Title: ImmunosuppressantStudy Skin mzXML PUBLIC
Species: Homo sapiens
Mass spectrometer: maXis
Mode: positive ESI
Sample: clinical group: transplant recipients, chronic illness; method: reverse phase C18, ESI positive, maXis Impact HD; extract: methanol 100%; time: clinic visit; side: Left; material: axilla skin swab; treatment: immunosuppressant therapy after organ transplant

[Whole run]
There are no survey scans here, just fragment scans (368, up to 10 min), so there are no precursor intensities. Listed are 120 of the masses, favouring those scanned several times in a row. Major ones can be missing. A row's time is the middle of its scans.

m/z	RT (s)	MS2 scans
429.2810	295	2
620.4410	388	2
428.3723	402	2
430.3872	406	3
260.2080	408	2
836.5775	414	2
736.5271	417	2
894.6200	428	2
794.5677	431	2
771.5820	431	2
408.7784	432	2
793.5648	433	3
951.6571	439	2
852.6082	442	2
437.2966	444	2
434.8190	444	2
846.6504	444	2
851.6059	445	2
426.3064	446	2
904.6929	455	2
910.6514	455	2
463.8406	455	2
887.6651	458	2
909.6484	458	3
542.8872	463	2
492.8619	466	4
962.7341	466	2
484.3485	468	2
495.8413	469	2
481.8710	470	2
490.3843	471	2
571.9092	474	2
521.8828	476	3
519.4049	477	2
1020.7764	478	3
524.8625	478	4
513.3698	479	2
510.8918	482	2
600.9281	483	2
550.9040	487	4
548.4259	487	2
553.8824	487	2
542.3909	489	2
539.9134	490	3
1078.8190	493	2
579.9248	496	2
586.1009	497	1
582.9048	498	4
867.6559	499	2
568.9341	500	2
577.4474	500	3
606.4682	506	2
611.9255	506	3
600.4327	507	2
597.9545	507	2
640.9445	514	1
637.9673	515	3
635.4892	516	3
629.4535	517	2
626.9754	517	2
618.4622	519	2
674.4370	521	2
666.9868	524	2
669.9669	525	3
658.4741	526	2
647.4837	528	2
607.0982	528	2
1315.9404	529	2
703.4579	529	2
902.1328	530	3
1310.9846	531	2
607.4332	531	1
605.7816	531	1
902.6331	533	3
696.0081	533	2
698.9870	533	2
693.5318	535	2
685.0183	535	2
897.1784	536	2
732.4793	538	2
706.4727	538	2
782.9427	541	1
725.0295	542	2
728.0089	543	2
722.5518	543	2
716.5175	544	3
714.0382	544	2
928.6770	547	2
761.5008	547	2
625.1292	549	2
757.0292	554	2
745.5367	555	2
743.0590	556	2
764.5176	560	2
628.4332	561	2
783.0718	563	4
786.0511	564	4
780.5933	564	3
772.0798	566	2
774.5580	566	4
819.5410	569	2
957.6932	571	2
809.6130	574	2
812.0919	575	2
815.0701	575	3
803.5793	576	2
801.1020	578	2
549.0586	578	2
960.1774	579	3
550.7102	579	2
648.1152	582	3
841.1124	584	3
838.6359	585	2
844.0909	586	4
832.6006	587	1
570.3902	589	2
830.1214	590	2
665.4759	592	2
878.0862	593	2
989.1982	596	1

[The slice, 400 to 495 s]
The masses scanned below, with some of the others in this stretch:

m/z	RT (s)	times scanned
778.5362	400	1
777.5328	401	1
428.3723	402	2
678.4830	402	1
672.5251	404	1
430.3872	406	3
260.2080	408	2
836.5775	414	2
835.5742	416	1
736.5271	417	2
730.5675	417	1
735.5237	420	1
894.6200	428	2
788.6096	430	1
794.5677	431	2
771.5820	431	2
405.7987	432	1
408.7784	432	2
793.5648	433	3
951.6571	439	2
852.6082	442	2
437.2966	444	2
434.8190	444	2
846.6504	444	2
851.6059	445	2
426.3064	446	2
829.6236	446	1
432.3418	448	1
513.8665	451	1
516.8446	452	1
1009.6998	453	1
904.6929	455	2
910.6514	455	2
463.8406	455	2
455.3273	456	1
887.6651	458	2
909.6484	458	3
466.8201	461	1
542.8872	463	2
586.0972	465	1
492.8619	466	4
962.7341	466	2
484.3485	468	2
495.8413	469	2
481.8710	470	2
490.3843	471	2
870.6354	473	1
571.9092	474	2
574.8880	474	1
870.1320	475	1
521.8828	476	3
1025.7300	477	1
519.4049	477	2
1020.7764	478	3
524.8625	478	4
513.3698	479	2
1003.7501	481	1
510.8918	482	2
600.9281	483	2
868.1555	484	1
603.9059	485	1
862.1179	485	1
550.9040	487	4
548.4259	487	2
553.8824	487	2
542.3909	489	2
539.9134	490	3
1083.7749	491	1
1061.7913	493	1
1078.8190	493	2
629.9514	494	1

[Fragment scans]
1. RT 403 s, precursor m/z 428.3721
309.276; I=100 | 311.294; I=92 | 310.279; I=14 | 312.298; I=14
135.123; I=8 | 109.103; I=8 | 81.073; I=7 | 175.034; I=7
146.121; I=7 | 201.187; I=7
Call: Ion formula probably C25H50NO4+. This scan alone may not settle the call.

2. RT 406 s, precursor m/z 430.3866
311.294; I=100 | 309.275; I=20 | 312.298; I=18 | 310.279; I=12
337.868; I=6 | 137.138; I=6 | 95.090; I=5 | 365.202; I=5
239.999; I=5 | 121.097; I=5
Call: Ion formula probably C25H52NO4+. This scan alone may not settle the call.
Peak assignments:
311.294 C20H39O2+
Candidates for C25H52NO4 [M]+, with the chance of each:
bis(2-hydroxyethyl)-methyl-(2-octadecanoyloxyethyl)azanium, CCCCCCCCCCCCCCCCCC(=O)OCC[N+](C)(CCO)CCO 32%
none of these 68%

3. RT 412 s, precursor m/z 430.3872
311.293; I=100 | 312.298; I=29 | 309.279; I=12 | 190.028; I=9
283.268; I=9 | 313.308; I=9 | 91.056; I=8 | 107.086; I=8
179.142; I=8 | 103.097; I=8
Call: Ion formula probably C25H52NO4+. This scan alone may not settle the call.
Peak assignments:
107.086 C8H11+
311.293 C20H39O2+
313.308 C20H41O2+

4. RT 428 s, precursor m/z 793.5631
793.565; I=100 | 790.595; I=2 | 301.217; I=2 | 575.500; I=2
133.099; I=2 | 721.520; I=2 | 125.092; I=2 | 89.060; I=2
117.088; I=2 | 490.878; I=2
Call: Ion formula C40H82NaO13+; adduct and structure open. Another ion of the same compound would help confirm this.

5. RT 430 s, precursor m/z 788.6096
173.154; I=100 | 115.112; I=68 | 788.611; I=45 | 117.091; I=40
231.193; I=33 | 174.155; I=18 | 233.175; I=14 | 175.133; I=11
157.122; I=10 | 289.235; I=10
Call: C40H86NO13+; most likely C40H82O13 as [M+NH4]+. No structure assigned.
Peak assignments:
115.112 C7H15O+
117.091 C6H13O2+
157.122 C9H17O2+
233.175 C12H25O4+
788.611 precursor
Candidates for C40H82O13 [M+NH4]+, with the chance of each:
CCCCOCC(C)OCC(C)OCC(C)OCC(C)OCC(C)OCC(C)OCC(C)OCC(C)OCC(C)OCC(C)OCC(C)OCC(C)O 49%
CCCCOC(C)COC(C)COC(C)COC(C)COC(C)COC(C)COC(C)COC(C)COC(C)COC(C)COC(C)COC(C)CO 15%
none of these 36%

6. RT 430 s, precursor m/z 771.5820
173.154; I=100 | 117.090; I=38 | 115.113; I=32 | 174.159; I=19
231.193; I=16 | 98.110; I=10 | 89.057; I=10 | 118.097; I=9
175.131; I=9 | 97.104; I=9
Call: Appears at about the same time as scan 5, and the two masses fit one molecule, C40H82O13, as [M+NH4]+ there and [M+H]+ here. So this ion is probably C40H83O13+.
Peak assignments:
117.090 C6H13O2+
Candidates for C40H82O13 [M+H]+, with the chance of each:
CCCCOC(C)COC(C)COC(C)COC(C)COC(C)COC(C)COC(C)COC(C)COC(C)COC(C)COC(C)COC(C)CO 9%
CCCCOCC(C)OCC(C)OCC(C)OCC(C)OCC(C)OCC(C)OCC(C)OCC(C)OCC(C)OCC(C)OCC(C)OCC(C)O 7%
CCCCOCCCOCCCOCCCOCCCOCCCOCCCOCCCOCCCOCCCOCCCOCCCOCCCO 7%
CCCCCCCCCCCCCCCCOCCOCCOCCOCCOCCOCCOCCOCCOCCOCCOCCOCCO 3%
none of these 74%

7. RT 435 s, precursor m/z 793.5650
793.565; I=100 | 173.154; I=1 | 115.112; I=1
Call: Comes out with scan 5, and together they fit one molecule, C40H82O13, as [M+NH4]+ there and [M+Na]+ here. The ion is then C40H82NaO13+.
Peak assignments:
115.112 C7H15O+
793.565 precursor

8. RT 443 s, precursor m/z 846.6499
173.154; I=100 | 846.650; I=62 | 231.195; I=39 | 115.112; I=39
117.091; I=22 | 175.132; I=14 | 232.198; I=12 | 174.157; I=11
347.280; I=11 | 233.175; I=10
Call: Ion formula probably C43H92NO14+. Likely class: Organooxygen compounds.
Peak assignments:
115.112 C7H15O+
117.091 C6H13O2+
231.195 C13H27O3+
233.175 C12H25O4+
347.280 C19H39O5+
846.650 precursor
Candidates for C43H88O14 [M+NH4]+, with the chance of each:
CCCCOC(C)COC(C)COC(C)COC(C)COC(C)COC(C)COC(C)COC(C)COC(C)COC(C)COC(C)COC(C)COC(C)CO 26%
CCCCOCC(C)OCC(C)OCC(C)OCC(C)OCC(C)OCC(C)OCC(C)OCC(C)OCC(C)OCC(C)OCC(C)OCC(C)OCC(C)O (in silico) 9%
none of these 65%

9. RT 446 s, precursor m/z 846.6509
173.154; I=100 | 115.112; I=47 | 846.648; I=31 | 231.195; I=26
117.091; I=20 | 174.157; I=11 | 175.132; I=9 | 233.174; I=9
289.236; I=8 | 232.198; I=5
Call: C43H92NO14+; most likely C43H88O14 as [M+NH4]+. No structure assigned.
Peak assignments:
115.112 C7H15O+
117.091 C6H13O2+
231.195 C13H27O3+
233.174 C12H25O4+
289.236 C16H33O4+
846.648 precursor
Candidates for C43H88O14 [M+NH4]+, with the chance of each:
CCCCOC(C)COC(C)COC(C)COC(C)COC(C)COC(C)COC(C)COC(C)COC(C)COC(C)COC(C)COC(C)COC(C)CO 26%
CCCCOCC(C)OCC(C)OCC(C)OCC(C)OCC(C)OCC(C)OCC(C)OCC(C)OCC(C)OCC(C)OCC(C)OCC(C)OCC(C)O (in silico) 9%
none of these 65%

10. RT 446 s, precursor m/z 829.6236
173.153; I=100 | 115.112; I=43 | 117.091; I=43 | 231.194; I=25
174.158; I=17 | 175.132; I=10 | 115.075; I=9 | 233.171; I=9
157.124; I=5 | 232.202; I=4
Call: Comes out with scan 9, and the two masses fit one molecule, C43H88O14, as [M+NH4]+ there and [M+H]+ here. That would make the ion C43H89O14+.
Peak assignments:
115.075 C6H11O2+
115.112 C7H15O+
117.091 C6H13O2+
Candidates for C43H88O14 [M+H]+, with the chance of each:
CCCCOC(C)COC(C)COC(C)COC(C)COC(C)COC(C)COC(C)COC(C)COC(C)COC(C)COC(C)COC(C)COC(C)CO 15%
CCCCOCC(C)OCC(C)OCC(C)OCC(C)OCC(C)OCC(C)OCC(C)OCC(C)OCC(C)OCC(C)OCC(C)OCC(C)OCC(C)O (in silico) 6%
CCCCOCCCOCCCOCCCOCCCOCCCOCCCOCCCOCCCOCCCOCCCOCCCOCCCOCCCO 4%
none of these 75%

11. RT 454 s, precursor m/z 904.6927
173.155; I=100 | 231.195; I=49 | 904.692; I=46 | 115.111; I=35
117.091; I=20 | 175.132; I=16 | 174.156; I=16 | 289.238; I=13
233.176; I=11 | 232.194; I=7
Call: Ion formula probably C46H98NO15+.
Peak assignments:
115.111 C7H15O+
117.091 C6H13O2+
231.195 C13H27O3+
233.176 C12H25O4+
289.238 C16H33O4+
904.692 precursor
Candidates for C46H94O15 [M+NH4]+, with the chance of each:
CCCCOCC(C)OCC(C)OCC(C)OCC(C)OCC(C)OCC(C)OCC(C)OCC(C)OCC(C)OCC(C)OCC(C)OCC(C)OCC(C)OCC(C)O 43%
CCCCOC(C)COC(C)COC(C)COC(C)COC(C)COC(C)COC(C)COC(C)COC(C)COC(C)COC(C)COC(C)COC(C)COC(C)CO 9%
none of these 48%

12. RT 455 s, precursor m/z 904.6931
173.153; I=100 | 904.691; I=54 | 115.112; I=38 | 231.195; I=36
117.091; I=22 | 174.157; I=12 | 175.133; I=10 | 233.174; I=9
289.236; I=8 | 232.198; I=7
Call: Ion formula probably C46H98NO15+.
Peak assignments:
115.112 C7H15O+
117.091 C6H13O2+
231.195 C13H27O3+
233.174 C12H25O4+
289.236 C16H33O4+
904.691 precursor
Candidates for C46H94O15 [M+NH4]+, with the chance of each:
CCCCOCC(C)OCC(C)OCC(C)OCC(C)OCC(C)OCC(C)OCC(C)OCC(C)OCC(C)OCC(C)OCC(C)OCC(C)OCC(C)OCC(C)O 43%
CCCCOC(C)COC(C)COC(C)COC(C)COC(C)COC(C)COC(C)COC(C)COC(C)COC(C)COC(C)COC(C)COC(C)COC(C)CO 9%
none of these 48%

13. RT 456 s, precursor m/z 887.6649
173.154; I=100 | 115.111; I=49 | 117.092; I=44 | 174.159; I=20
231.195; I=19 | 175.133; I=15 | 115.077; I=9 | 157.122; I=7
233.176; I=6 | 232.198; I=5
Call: Ion formula probably C46H95O15+. Likely class: Organooxygen compounds. This scan alone may not settle the call.
Peak assignments:
115.111 C7H15O+
117.092 C6H13O2+
157.122 C9H17O2+
231.195 C13H27O3+
233.176 C12H25O4+
Candidates for C46H94O15 [M+H]+, with the chance of each:
CCCCOCC(C)OCC(C)OCC(C)OCC(C)OCC(C)OCC(C)OCC(C)OCC(C)OCC(C)OCC(C)OCC(C)OCC(C)OCC(C)OCC(C)O 20%
CCCCOC(C)COC(C)COC(C)COC(C)COC(C)COC(C)COC(C)COC(C)COC(C)COC(C)COC(C)COC(C)COC(C)COC(C)CO 17%
none of these 63%

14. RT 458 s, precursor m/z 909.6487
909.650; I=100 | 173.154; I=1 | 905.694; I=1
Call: Ion formula probably C46H94NaO15+. Likely class: Organooxygen compounds. Another ion of the same compound would help confirm this.

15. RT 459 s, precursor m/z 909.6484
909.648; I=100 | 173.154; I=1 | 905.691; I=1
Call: Ion formula probably C46H94NaO15+. Another ion of the same compound would help confirm this.

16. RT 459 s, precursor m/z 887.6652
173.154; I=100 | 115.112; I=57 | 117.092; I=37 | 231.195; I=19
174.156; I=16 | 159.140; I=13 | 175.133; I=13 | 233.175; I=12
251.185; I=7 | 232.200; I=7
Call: Ion formula probably C46H95O15+. This scan alone may not settle the call.
Peak assignments:
115.112 C7H15O+
117.092 C6H13O2+
231.195 C13H27O3+
233.175 C12H25O4+
251.185 C12H27O5+
Candidates for C46H94O15 [M+H]+, with the chance of each:
CCCCOCC(C)OCC(C)OCC(C)OCC(C)OCC(C)OCC(C)OCC(C)OCC(C)OCC(C)OCC(C)OCC(C)OCC(C)OCC(C)OCC(C)O 20%
CCCCOC(C)COC(C)COC(C)COC(C)COC(C)COC(C)COC(C)COC(C)COC(C)COC(C)COC(C)COC(C)COC(C)COC(C)CO 17%
none of these 63%

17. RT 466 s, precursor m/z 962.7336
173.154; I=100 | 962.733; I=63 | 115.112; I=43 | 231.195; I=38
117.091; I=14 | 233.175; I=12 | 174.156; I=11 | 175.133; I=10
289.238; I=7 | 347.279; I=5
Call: Ion formula probably C49H104NO16+.
Peak assignments:
115.112 C7H15O+
117.091 C6H13O2+
231.195 C13H27O3+
233.175 C12H25O4+
289.238 C16H33O4+
347.279 C19H39O5+
962.733 precursor
Candidates for C49H100O16 [M+NH4]+, with the chance of each:
CCCCOCC(C)OCC(C)OCC(C)OCC(C)OCC(C)OCC(C)OCC(C)OCC(C)OCC(C)OCC(C)OCC(C)OCC(C)OCC(C)OCC(C)OCC(C)O (in silico) 13%
none of these 87%

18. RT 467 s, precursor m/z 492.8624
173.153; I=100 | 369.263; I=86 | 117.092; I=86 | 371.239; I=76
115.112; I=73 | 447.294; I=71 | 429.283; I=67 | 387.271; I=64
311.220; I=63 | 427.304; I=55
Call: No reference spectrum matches. No formula scored well. Fragments with one fitting formula: 117.092 C6H13O2+, 115.112 C7H15O+.

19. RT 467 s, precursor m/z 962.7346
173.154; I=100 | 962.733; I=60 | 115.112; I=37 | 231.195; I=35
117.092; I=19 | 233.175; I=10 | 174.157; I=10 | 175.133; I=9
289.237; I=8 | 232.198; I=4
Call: Ion formula probably C49H104NO16+.
Peak assignments:
115.112 C7H15O+
117.092 C6H13O2+
231.195 C13H27O3+
233.175 C12H25O4+
289.237 C16H33O4+
962.733 precursor
Candidates for C49H100O16 [M+NH4]+, with the chance of each:
CCCCOCC(C)OCC(C)OCC(C)OCC(C)OCC(C)OCC(C)OCC(C)OCC(C)OCC(C)OCC(C)OCC(C)OCC(C)OCC(C)OCC(C)OCC(C)O (in silico) 13%
none of these 87%

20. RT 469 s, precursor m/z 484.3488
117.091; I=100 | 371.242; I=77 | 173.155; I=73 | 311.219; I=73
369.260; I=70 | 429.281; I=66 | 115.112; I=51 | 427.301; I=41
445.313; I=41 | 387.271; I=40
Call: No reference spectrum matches. No formula scored well. Fragments with one fitting formula: 115.112 C7H15O+.

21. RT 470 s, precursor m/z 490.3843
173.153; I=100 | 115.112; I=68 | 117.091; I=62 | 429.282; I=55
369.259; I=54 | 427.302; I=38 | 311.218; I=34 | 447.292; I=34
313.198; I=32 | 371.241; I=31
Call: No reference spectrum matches. No formula scored well. Fragments with one fitting formula: 117.091 C6H13O2+, 115.112 C7H15O+.

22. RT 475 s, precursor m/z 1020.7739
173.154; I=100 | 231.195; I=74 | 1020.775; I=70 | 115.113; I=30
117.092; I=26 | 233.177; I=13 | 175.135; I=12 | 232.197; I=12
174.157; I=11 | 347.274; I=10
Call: Ion formula probably C52H110NO17+.
Peak assignments:
115.113 C7H15O+
231.195 C13H27O3+
233.177 C15H23NO+•
347.274 C26H35+
1020.775 precursor
Candidates for C52H106O17 [M+NH4]+, with the chance of each:
CCCCOCC(C)OCC(C)OCC(C)OCC(C)OCC(C)OCC(C)OCC(C)OCC(C)OCC(C)OCC(C)OCC(C)OCC(C)OCC(C)OCC(C)OCC(C)OCC(C)O 48%
none of these 52%

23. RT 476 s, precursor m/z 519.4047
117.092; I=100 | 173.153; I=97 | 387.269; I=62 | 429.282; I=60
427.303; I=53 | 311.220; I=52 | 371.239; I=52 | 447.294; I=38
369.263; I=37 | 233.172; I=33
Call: Ion formula probably C32H55O5+. This scan alone may not settle the call. Much of the strong signal is not assigned to this ion.

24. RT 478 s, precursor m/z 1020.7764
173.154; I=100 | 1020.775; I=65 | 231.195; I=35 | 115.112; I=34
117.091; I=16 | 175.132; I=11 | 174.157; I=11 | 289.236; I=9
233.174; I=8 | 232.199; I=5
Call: Ion formula probably C52H110NO17+.
Peak assignments:
115.112 C7H15O+
117.091 C6H13O2+
231.195 C13H27O3+
233.174 C12H25O4+
289.236 C16H33O4+
1020.775 precursor
Candidates for C52H106O17 [M+NH4]+, with the chance of each:
CCCCOCC(C)OCC(C)OCC(C)OCC(C)OCC(C)OCC(C)OCC(C)OCC(C)OCC(C)OCC(C)OCC(C)OCC(C)OCC(C)OCC(C)OCC(C)OCC(C)O 48%
none of these 52%

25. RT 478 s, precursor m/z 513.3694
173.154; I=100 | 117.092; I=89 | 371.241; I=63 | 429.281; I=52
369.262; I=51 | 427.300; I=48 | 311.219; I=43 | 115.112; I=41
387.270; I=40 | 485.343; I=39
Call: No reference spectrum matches. No formula scored well. Fragments with one fitting formula: 117.092 C6H13O2+, 115.112 C7H15O+.

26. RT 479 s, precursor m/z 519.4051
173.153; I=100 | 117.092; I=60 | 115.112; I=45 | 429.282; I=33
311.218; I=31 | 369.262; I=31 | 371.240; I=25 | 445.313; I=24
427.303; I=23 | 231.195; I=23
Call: Ion formula probably C32H55O5+. This scan alone may not settle the call.

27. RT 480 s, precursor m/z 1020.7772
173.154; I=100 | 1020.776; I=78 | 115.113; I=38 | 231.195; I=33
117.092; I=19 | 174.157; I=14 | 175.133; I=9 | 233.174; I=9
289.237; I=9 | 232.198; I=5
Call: Ion formula probably C52H110NO17+.
Peak assignments:
115.113 C7H15O+
117.092 C6H13O2+
231.195 C13H27O3+
233.174 C12H25O4+
289.237 C16H33O4+
1020.776 precursor
Candidates for C52H106O17 [M+NH4]+, with the chance of each:
CCCCOCC(C)OCC(C)OCC(C)OCC(C)OCC(C)OCC(C)OCC(C)OCC(C)OCC(C)OCC(C)OCC(C)OCC(C)OCC(C)OCC(C)OCC(C)OCC(C)O 48%
none of these 52%

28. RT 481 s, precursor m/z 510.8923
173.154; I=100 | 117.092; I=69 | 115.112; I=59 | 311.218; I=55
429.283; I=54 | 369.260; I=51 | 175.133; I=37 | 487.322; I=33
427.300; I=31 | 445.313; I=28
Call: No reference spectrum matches. No formula scored well. Fragments with one fitting formula: 117.092 C6H13O2+, 115.112 C7H15O+.

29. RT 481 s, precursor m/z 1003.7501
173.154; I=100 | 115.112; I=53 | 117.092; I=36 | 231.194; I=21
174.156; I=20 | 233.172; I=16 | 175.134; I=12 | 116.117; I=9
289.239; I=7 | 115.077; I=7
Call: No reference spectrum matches. No formula scored well. Fragments with one fitting formula: 117.092 C6H13O2+, 115.112 C7H15O+.

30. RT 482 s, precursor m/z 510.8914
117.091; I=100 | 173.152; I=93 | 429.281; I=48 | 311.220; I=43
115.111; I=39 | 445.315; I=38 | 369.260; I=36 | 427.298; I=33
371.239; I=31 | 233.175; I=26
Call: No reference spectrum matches. No formula scored well.

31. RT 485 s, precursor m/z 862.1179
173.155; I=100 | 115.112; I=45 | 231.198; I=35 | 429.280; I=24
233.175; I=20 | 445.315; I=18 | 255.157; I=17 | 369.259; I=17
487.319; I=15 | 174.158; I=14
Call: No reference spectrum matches. No formula scored well. Fragments with one fitting formula: 115.112 C7H15O+.

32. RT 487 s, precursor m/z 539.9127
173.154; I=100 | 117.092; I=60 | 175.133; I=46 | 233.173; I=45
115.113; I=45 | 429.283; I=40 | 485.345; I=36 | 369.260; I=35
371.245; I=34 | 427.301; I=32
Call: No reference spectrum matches. No formula scored well. Fragments with one fitting formula: 117.092 C6H13O2+, 115.113 C7H15O+.

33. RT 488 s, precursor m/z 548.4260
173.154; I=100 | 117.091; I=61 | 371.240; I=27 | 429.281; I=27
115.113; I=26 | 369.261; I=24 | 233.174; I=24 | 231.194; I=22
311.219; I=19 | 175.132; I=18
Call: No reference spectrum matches. No formula scored well. Fragments with one fitting formula: 115.113 C7H15O+.

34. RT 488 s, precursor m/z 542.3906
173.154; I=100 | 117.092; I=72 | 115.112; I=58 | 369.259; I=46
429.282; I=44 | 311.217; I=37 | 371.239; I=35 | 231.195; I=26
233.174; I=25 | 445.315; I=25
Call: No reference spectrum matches. No formula scored well. Fragments with one fitting formula: 117.092 C6H13O2+, 115.112 C7H15O+.

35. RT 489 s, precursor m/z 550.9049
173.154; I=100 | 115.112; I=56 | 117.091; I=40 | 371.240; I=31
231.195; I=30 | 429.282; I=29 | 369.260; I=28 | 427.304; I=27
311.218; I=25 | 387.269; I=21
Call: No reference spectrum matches. No formula scored well. Fragments with one fitting formula: 117.091 C6H13O2+, 115.112 C7H15O+.

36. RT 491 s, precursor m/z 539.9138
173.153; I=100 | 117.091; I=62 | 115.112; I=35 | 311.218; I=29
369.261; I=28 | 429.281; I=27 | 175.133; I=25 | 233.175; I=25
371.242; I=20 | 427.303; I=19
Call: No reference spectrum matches. No formula scored well. Fragments with one fitting formula: 115.112 C7H15O+.

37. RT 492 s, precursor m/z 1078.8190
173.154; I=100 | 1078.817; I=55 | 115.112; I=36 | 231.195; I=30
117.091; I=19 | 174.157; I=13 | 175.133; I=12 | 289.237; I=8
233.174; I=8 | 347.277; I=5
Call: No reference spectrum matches. No formula scored well. Fragments with one fitting formula: 117.091 C6H13O2+, 115.112 C7H15O+.

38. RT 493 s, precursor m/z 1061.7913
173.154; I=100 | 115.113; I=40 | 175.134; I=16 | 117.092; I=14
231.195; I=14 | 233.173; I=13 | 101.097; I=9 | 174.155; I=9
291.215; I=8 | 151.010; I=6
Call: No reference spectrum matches. No formula scored well. Fragments with one fitting formula: 115.113 C7H15O+, 101.097 C6H13O+.

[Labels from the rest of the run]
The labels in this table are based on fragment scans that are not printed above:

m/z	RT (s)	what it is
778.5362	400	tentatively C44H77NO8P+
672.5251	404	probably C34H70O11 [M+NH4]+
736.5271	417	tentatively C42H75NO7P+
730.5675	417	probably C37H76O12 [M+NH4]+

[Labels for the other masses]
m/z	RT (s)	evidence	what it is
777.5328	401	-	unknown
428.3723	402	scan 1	tentatively C25H50NO4+
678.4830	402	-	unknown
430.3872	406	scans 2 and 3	tentatively C25H52NO4+
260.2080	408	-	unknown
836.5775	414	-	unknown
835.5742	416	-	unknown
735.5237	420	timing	probably [M+Na]+ of the molecule that gives 730.5675 (C37H76O12)
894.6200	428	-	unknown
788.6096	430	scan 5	probably C40H82O13 [M+NH4]+
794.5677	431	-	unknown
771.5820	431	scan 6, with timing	probably [M+H]+ of the molecule that gives 788.6096 (C40H82O13)
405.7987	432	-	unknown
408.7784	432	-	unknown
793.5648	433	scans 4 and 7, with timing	probably [M+Na]+ of the molecule that gives 788.6096 (C40H82O13)
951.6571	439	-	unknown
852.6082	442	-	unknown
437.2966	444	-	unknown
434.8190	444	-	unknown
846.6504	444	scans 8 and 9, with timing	probably [M+NH4]+ of the molecule that gives 829.6236 (C43H88O14)
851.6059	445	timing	probably [M+Na]+ of the molecule that gives 829.6236 (C43H88O14)
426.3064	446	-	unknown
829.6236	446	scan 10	probably C43H88O14 [M+H]+
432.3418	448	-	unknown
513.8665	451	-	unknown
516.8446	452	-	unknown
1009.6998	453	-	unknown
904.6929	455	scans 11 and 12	tentatively C46H98NO15+
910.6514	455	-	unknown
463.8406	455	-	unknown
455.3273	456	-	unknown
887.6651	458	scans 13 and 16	tentatively C46H95O15+
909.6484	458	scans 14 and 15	tentatively C46H94NaO15+
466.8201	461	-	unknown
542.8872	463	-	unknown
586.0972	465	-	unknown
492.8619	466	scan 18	unknown
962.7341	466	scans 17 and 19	tentatively C49H104NO16+
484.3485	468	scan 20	unknown
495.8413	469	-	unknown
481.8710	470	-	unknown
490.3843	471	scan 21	unknown
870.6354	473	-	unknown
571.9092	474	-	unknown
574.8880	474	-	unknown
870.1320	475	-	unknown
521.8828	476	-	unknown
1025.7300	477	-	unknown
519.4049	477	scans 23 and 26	tentatively C32H55O5+ (the spectrum may be mixed)
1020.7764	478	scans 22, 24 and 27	tentatively C52H110NO17+
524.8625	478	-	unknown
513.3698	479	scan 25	unknown
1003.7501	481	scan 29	unknown
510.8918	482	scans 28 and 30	unknown
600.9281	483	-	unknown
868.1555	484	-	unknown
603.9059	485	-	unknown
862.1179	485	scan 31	unknown
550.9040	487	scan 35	unknown
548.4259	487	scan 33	unknown
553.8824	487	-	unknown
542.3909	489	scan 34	unknown
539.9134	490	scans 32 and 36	unknown
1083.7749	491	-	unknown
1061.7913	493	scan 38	unknown
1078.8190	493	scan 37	unknown
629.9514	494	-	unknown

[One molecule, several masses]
- At 417 s, 2 masses probably come from one molecule, C37H76O12: 730.5675 [M+NH4]+ and 735.5237 [M+Na]+.
- At 430 s, 3 masses probably come from one molecule, C40H82O13: 788.6096 [M+NH4]+, 771.5820 [M+H]+ and 793.5648 [M+Na]+.
- At 446 s, 3 masses probably come from one molecule, C43H88O14: 829.6236 [M+H]+, 851.6059 [M+Na]+ and 846.6504 [M+NH4]+.